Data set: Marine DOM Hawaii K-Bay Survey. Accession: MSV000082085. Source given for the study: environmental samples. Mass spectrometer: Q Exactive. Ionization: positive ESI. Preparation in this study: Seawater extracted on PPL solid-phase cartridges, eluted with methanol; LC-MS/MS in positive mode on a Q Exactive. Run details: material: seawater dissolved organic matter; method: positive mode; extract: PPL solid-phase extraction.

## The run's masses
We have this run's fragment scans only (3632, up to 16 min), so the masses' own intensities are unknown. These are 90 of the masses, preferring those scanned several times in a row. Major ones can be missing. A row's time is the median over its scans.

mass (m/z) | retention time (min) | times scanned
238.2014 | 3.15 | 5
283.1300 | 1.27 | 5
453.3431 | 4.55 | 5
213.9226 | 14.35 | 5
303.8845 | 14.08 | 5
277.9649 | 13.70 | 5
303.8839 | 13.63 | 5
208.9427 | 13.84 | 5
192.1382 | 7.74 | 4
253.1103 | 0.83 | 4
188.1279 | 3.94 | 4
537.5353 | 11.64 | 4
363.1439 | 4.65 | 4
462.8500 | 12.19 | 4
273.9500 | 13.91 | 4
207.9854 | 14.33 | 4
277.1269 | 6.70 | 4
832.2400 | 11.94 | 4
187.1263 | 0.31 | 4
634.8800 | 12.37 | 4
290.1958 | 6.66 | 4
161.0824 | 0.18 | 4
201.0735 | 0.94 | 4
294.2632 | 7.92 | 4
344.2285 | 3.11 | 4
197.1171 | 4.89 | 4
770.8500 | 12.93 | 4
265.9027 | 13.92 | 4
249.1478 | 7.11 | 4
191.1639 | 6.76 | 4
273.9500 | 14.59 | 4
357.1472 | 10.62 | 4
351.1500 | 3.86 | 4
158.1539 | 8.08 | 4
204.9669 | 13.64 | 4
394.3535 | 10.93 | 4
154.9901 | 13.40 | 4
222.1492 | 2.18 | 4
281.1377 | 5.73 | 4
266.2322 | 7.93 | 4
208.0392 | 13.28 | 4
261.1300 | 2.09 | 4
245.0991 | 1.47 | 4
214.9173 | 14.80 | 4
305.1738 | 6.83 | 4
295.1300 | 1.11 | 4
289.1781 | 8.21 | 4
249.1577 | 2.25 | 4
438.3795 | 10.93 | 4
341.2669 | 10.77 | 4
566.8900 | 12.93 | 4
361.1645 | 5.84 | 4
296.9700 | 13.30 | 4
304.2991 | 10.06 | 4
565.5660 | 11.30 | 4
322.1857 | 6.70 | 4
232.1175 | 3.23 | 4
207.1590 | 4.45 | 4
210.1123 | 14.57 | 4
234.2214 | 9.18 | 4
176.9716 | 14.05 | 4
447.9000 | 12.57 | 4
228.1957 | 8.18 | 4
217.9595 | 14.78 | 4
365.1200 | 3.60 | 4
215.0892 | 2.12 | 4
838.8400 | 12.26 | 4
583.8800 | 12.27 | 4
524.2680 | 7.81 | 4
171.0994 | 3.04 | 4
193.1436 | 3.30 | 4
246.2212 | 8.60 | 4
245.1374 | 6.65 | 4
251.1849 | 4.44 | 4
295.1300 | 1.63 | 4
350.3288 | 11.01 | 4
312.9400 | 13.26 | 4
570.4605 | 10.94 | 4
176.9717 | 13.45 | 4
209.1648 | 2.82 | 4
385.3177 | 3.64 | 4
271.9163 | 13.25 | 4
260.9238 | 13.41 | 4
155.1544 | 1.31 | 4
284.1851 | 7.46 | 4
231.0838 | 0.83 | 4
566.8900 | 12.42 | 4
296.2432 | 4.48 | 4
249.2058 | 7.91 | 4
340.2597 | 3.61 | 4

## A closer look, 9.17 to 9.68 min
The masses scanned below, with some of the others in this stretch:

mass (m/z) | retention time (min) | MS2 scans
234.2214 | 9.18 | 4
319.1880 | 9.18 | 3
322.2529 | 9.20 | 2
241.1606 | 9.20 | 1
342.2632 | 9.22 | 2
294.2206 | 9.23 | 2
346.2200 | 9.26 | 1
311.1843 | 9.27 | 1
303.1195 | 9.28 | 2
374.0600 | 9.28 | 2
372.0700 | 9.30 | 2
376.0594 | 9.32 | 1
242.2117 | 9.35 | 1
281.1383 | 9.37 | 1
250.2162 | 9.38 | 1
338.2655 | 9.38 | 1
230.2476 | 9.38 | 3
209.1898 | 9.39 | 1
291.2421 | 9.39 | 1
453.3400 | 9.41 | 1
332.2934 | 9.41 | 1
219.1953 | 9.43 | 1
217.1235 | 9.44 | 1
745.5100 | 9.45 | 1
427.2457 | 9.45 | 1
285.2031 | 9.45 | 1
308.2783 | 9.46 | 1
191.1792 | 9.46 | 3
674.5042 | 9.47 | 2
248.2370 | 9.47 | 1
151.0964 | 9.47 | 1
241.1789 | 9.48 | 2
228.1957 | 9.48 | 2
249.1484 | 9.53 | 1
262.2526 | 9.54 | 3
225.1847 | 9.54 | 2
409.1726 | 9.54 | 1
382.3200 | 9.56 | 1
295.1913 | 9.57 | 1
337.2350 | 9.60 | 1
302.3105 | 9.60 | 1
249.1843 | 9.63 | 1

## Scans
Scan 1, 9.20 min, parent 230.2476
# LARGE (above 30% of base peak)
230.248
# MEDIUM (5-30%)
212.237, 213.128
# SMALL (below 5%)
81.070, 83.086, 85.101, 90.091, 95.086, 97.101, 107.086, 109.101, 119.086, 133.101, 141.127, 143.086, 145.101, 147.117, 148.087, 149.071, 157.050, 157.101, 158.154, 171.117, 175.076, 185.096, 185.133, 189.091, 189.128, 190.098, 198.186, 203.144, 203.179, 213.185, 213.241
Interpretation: C14H32NO+; most likely C14H31NO as [M+H]+. No structure assigned.

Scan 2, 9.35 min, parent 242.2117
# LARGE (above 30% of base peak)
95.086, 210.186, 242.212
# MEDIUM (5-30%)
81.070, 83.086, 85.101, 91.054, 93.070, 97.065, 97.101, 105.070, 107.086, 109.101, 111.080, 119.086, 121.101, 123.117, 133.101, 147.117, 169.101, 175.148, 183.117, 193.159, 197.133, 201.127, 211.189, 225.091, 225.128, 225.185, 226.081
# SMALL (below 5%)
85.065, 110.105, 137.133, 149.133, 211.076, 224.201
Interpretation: [M+H]+ of C14H27NO2; a weak lead is methyl (Z)-13-aminotridec-8-enoate, COC(=O)CCCCCCC=CCCCCN or something close to it.
Fragment ions:
  81.070 C6H9+
  83.086 C6H11+
  85.065 C5H9O+
  85.101 C6H13+
  91.054 C7H7+
  93.070 C7H9+
  95.086 C7H11+
  97.065 C6H9O+
  97.101 C7H13+
  105.070 C8H9+
  107.086 C8H11+
  109.101 C8H13+
  111.080 C7H11O+
  119.086 C9H11+
  121.101 C9H13+
  123.117 C9H15+
  133.101 C10H13+
  137.133 C10H17+
  147.117 C11H15+
  149.133 C11H17+
  175.148 C13H19+
  193.159 C13H21O+
  210.186 C13H24NO+
  224.201 C14H26NO+
  225.185 C14H25O2+
  242.212 C14H28NO2+ precursor

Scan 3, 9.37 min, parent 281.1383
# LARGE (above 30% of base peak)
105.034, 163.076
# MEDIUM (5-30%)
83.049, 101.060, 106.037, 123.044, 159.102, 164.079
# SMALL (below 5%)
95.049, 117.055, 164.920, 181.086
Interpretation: C15H21O5+; most likely C15H20O5 as [M+H]+. No structure assigned. Likely class: Benzene and substituted derivatives.
Fragment ions:
  83.049 C5H7O+
  101.060 C5H9O2+
  105.034 C7H5O+
  123.044 C7H7O2+
  159.102 C8H15O3+
  163.076 C10H11O2+

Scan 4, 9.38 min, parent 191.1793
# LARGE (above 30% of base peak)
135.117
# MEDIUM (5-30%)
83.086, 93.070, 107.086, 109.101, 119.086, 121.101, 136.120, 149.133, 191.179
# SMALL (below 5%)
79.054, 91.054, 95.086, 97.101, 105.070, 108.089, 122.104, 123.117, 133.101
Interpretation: The ion is C14H23+.
Fragment ions:
  83.086 C6H11+
  93.070 C7H9+
  95.086 C7H11+
  107.086 C8H11+
  109.101 C8H13+
  119.086 C9H11+
  121.101 C9H13+
  135.117 C10H15+
  149.133 C11H17+
  191.179 C14H23+ precursor

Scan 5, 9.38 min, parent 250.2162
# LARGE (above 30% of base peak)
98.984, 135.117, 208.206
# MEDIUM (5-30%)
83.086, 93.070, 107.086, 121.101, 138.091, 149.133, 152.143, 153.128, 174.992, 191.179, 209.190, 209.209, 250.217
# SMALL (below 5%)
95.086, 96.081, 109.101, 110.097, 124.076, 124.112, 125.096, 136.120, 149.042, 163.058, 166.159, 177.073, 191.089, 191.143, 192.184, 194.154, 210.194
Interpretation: The ion is C16H28NO+.
Fragment ions:
  83.086 C6H11+
  93.070 C7H9+
  95.086 C7H11+
  107.086 C8H11+
  109.101 C8H13+
  121.101 C9H13+
  124.112 C8H14N+
  135.117 C10H15+
  138.091 C8H12NO+
  149.133 C11H17+
  152.143 C10H18N+
  153.128 C10H17O+
  166.159 C11H20N+
  191.179 C14H23+
  208.206 C14H26N+
  209.190 C14H25O+
  250.217 C16H28NO+ precursor

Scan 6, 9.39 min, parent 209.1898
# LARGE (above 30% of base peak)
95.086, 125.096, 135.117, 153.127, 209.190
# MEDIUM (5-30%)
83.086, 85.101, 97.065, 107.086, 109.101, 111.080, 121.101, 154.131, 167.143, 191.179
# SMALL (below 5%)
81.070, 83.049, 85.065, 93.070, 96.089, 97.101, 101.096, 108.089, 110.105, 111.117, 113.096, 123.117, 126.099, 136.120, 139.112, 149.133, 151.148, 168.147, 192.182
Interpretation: The ion is C14H25O+.
Fragment ions:
  81.070 C6H9+
  83.049 C5H7O+
  83.086 C6H11+
  85.065 C5H9O+
  85.101 C6H13+
  93.070 C7H9+
  95.086 C7H11+
  97.065 C6H9O+
  97.101 C7H13+
  107.086 C8H11+
  109.101 C8H13+
  111.080 C7H11O+
  111.117 C8H15+
  113.096 C7H13O+
  121.101 C9H13+
  123.117 C9H15+
  125.096 C8H13O+
  135.117 C10H15+
  139.112 C9H15O+
  149.133 C11H17+
  151.148 C11H19+
  153.127 C10H17O+
  167.143 C11H19O+
  191.179 C14H23+
  209.190 C14H25O+ precursor

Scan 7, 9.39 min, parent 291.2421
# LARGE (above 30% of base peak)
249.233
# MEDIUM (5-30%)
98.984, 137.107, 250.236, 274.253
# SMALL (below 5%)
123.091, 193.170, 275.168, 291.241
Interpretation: Tentative composition C18H31N2O+.
Fragment ions:
  137.107 C8H13N2+
  193.170 C12H21N2+
  249.233 C16H29N2+
  291.241 C18H31N2O+ precursor

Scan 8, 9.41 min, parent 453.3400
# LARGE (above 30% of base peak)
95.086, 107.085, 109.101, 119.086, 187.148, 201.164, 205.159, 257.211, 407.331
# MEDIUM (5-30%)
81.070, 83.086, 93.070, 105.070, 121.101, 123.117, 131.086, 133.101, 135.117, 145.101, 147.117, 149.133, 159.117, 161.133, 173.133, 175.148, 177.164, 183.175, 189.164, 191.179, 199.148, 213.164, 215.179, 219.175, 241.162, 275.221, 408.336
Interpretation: [M+H-H2O]+ of C30H46O4; a weak lead is C=C(C)C1CCC2(C(=O)O)CCC3(C)C(CCC4C5(C)CCC(=O)C(C)(C)C5C(O)CC43C)C12 or something close to it. Likely class: Prenol lipids.
Ranked candidates:
  33% C=C(C)C1CCC2(C(=O)O)CCC3(C)C(CCC4C5(C)CCC(=O)C(C)(C)C5C(O)CC43C)C12 as [M+H-H2O]+
  4% CC(C)C1C2CC3(CCC4(C)C(=CCC5C6(C)CCC(=O)C(C)(C)C6CCC54C)C13)C(=O)O2 as [M+H]+
  63% none of these
Fragment ions:
  81.070 C6H9+
  83.086 C6H11+
  93.070 C7H9+
  95.086 C7H11+
  105.070 C8H9+
  107.085 C8H11+
  109.101 C8H13+
  119.086 C9H11+
  121.101 C9H13+
  123.117 C9H15+
  131.086 C10H11+
  133.101 C10H13+
  135.117 C10H15+
  145.101 C11H13+
  147.117 C11H15+
  149.133 C11H17+
  159.117 C12H15+
  161.133 C12H17+
  173.133 C13H17+
  175.148 C13H19+
  177.164 C13H21+
  183.175 C12H23O+
  187.148 C14H19+
  189.164 C14H21+
  191.179 C14H23+
  199.148 C15H19+
  201.164 C15H21+
  205.159 C14H21O+
  213.164 C16H21+
  215.179 C16H23+
  219.175 C15H23O+
  257.211 C15H29O3+
  407.331 C29H43O+

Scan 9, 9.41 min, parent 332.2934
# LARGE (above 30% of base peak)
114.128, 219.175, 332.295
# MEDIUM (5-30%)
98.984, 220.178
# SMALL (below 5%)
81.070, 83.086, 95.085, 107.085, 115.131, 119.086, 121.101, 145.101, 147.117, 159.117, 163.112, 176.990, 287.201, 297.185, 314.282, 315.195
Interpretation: C22H38NO+; most likely C22H37NO as [M+H]+. No structure assigned.
Fragment ions:
  114.128 C7H16N+
  219.175 C15H23O+
  332.295 C22H38NO+ precursor

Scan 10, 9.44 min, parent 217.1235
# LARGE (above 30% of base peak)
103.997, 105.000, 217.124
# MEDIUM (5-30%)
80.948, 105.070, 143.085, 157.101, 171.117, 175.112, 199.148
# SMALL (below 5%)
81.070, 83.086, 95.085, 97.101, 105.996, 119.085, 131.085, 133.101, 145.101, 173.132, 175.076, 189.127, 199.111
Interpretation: Tentative composition C14H17O2+. The call may need more than this one scan. Much of the strong signal is not assigned to this ion.

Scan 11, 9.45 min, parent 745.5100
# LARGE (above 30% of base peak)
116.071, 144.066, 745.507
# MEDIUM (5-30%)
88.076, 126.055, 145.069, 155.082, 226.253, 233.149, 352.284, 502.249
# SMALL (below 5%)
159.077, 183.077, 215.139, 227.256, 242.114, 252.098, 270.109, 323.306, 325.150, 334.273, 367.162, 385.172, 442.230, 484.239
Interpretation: Low-mass fragments fit 144.066 C6H10NO3+, 116.071 C5H10NO2+, 88.076 C4H10NO+.

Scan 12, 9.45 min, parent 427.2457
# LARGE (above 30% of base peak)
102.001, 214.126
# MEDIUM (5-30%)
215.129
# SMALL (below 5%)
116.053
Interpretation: Tentative composition C22H39N2O2S2+.
Fragment ions:
  102.001 C3H4NOS+
  214.126 C11H20NOS+

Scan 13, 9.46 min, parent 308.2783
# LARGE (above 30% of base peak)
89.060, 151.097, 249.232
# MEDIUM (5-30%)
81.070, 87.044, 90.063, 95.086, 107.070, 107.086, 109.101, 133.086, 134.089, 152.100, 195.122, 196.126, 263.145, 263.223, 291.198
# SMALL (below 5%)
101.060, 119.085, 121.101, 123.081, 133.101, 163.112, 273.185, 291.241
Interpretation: C16H38NO4+; most likely C16H34O4 as [M+NH4]+. No structure assigned.
Fragment ions:
  81.070 C6H9+
  87.044 C4H7O2+
  95.086 C7H11+
  107.070 C4H11O3+
  107.086 C8H11+
  109.101 C8H13+
  119.085 C9H11+
  121.101 C9H13+
  123.081 C8H11O+
  151.097 C6H15O4+
  263.223 C14H31O4+

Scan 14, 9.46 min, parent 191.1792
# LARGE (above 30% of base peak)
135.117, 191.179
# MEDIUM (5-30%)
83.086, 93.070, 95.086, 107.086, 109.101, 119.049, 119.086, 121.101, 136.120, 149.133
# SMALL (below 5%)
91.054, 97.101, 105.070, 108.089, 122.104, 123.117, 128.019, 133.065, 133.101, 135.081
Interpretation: The ion is C14H23+.
Fragment ions:
  83.086 C6H11+
  91.054 C7H7+
  93.070 C7H9+
  95.086 C7H11+
  105.070 C8H9+
  107.086 C8H11+
  109.101 C8H13+
  119.086 C9H11+
  121.101 C9H13+
  135.117 C10H15+
  149.133 C11H17+
  191.179 C14H23+ precursor

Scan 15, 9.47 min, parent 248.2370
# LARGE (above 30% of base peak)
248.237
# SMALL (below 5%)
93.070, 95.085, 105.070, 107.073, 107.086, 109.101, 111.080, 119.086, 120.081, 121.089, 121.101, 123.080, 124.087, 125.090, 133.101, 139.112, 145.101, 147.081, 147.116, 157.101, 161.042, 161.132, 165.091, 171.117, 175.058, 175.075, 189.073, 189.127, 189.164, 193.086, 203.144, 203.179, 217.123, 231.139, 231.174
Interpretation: Tentative composition C17H30N+.

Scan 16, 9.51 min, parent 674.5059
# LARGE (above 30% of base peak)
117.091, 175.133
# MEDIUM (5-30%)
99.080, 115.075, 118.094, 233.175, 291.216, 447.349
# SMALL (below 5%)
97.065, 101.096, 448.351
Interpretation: Likely PPG (11), CC(O)COC(C)COC(C)COC(C)COC(C)COC(C)COC(C)COC(C)COC(C)COC(C)COC(C)CO (C33H68O12, [M+NH4]+). Likely class: Organooxygen compounds.
Ranked candidates for C33H68O12 [M+NH4]+:
  71% PPG (11), CC(O)COC(C)COC(C)COC(C)COC(C)COC(C)COC(C)COC(C)COC(C)COC(C)COC(C)CO
  29% none of these
Fragment ions:
  99.080 C6H11O+
  101.096 C6H13O+
  115.075 C6H11O2+
  117.091 C6H13O2+
  175.133 C9H19O3+
  233.175 C12H25O4+
  291.216 C15H31O5+

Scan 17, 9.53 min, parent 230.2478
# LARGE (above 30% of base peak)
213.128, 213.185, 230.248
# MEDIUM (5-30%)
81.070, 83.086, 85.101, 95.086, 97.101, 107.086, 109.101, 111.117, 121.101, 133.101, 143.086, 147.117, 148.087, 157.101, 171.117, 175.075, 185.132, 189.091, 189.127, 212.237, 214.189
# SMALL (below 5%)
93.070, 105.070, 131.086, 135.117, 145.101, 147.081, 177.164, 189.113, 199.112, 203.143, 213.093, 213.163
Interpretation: C14H32NO+; most likely C14H31NO as [M+H]+. No structure assigned.

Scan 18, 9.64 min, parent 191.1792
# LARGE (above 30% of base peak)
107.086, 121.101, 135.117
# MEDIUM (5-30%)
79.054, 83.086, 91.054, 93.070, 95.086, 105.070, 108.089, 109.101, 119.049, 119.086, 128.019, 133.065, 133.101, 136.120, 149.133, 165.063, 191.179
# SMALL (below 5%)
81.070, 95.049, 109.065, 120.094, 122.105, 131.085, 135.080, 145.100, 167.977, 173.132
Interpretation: The ion is C14H23+. May be an in-source fragment.
Fragment ions:
  79.054 C6H7+
  83.086 C6H11+
  91.054 C7H7+
  93.070 C7H9+
  95.086 C7H11+
  105.070 C8H9+
  107.086 C8H11+
  109.101 C8H13+
  119.086 C9H11+
  121.101 C9H13+
  133.101 C10H13+
  135.117 C10H15+
  149.133 C11H17+
  191.179 C14H23+ precursor

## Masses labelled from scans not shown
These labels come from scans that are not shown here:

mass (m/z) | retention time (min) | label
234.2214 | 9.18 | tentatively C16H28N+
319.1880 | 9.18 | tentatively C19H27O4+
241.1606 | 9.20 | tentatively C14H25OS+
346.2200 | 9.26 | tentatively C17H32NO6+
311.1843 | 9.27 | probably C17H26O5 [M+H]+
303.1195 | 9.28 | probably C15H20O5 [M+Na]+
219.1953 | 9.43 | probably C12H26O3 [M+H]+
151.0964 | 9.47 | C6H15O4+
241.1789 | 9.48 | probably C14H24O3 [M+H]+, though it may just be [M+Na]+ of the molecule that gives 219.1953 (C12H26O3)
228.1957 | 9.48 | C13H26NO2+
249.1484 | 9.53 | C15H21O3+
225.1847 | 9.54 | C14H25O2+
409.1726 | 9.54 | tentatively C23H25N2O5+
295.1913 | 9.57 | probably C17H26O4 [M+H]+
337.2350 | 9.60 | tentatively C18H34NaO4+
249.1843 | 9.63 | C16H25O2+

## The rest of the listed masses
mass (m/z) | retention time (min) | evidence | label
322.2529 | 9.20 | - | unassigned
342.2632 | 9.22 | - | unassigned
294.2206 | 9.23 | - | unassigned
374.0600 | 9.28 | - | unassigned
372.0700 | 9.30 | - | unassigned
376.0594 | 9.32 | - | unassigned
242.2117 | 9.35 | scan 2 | tentatively methyl (Z)-13-aminotridec-8-enoate or an isomer, C14H27NO2 [M+H]+
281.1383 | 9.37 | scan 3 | probably C15H20O5 [M+H]+
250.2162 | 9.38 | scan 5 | C16H28NO+
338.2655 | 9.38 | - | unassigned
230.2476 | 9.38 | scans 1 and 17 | probably C14H31NO [M+H]+
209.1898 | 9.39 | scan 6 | C14H25O+
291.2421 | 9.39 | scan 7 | tentatively C18H31N2O+
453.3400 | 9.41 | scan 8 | tentatively C=C(C)C1CCC2(C(=O)O)CCC3(C)C(CCC4C5(C)CCC(=O)C(C)(C)C5C(O)CC43C)C12 or an isomer, C30H46O4 [M+H-H2O]+
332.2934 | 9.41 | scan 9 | probably C22H37NO [M+H]+
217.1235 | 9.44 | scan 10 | tentatively C14H17O2+ (the spectrum may be mixed)
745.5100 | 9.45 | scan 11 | unassigned
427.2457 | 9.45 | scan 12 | tentatively C22H39N2O2S2+
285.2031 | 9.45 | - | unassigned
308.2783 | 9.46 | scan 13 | probably C16H34O4 [M+NH4]+
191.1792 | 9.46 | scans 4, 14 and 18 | C14H23+
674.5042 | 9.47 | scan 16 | likely PPG (11), C33H68O12 [M+NH4]+, usually a lab contaminant
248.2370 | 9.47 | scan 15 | tentatively C17H30N+
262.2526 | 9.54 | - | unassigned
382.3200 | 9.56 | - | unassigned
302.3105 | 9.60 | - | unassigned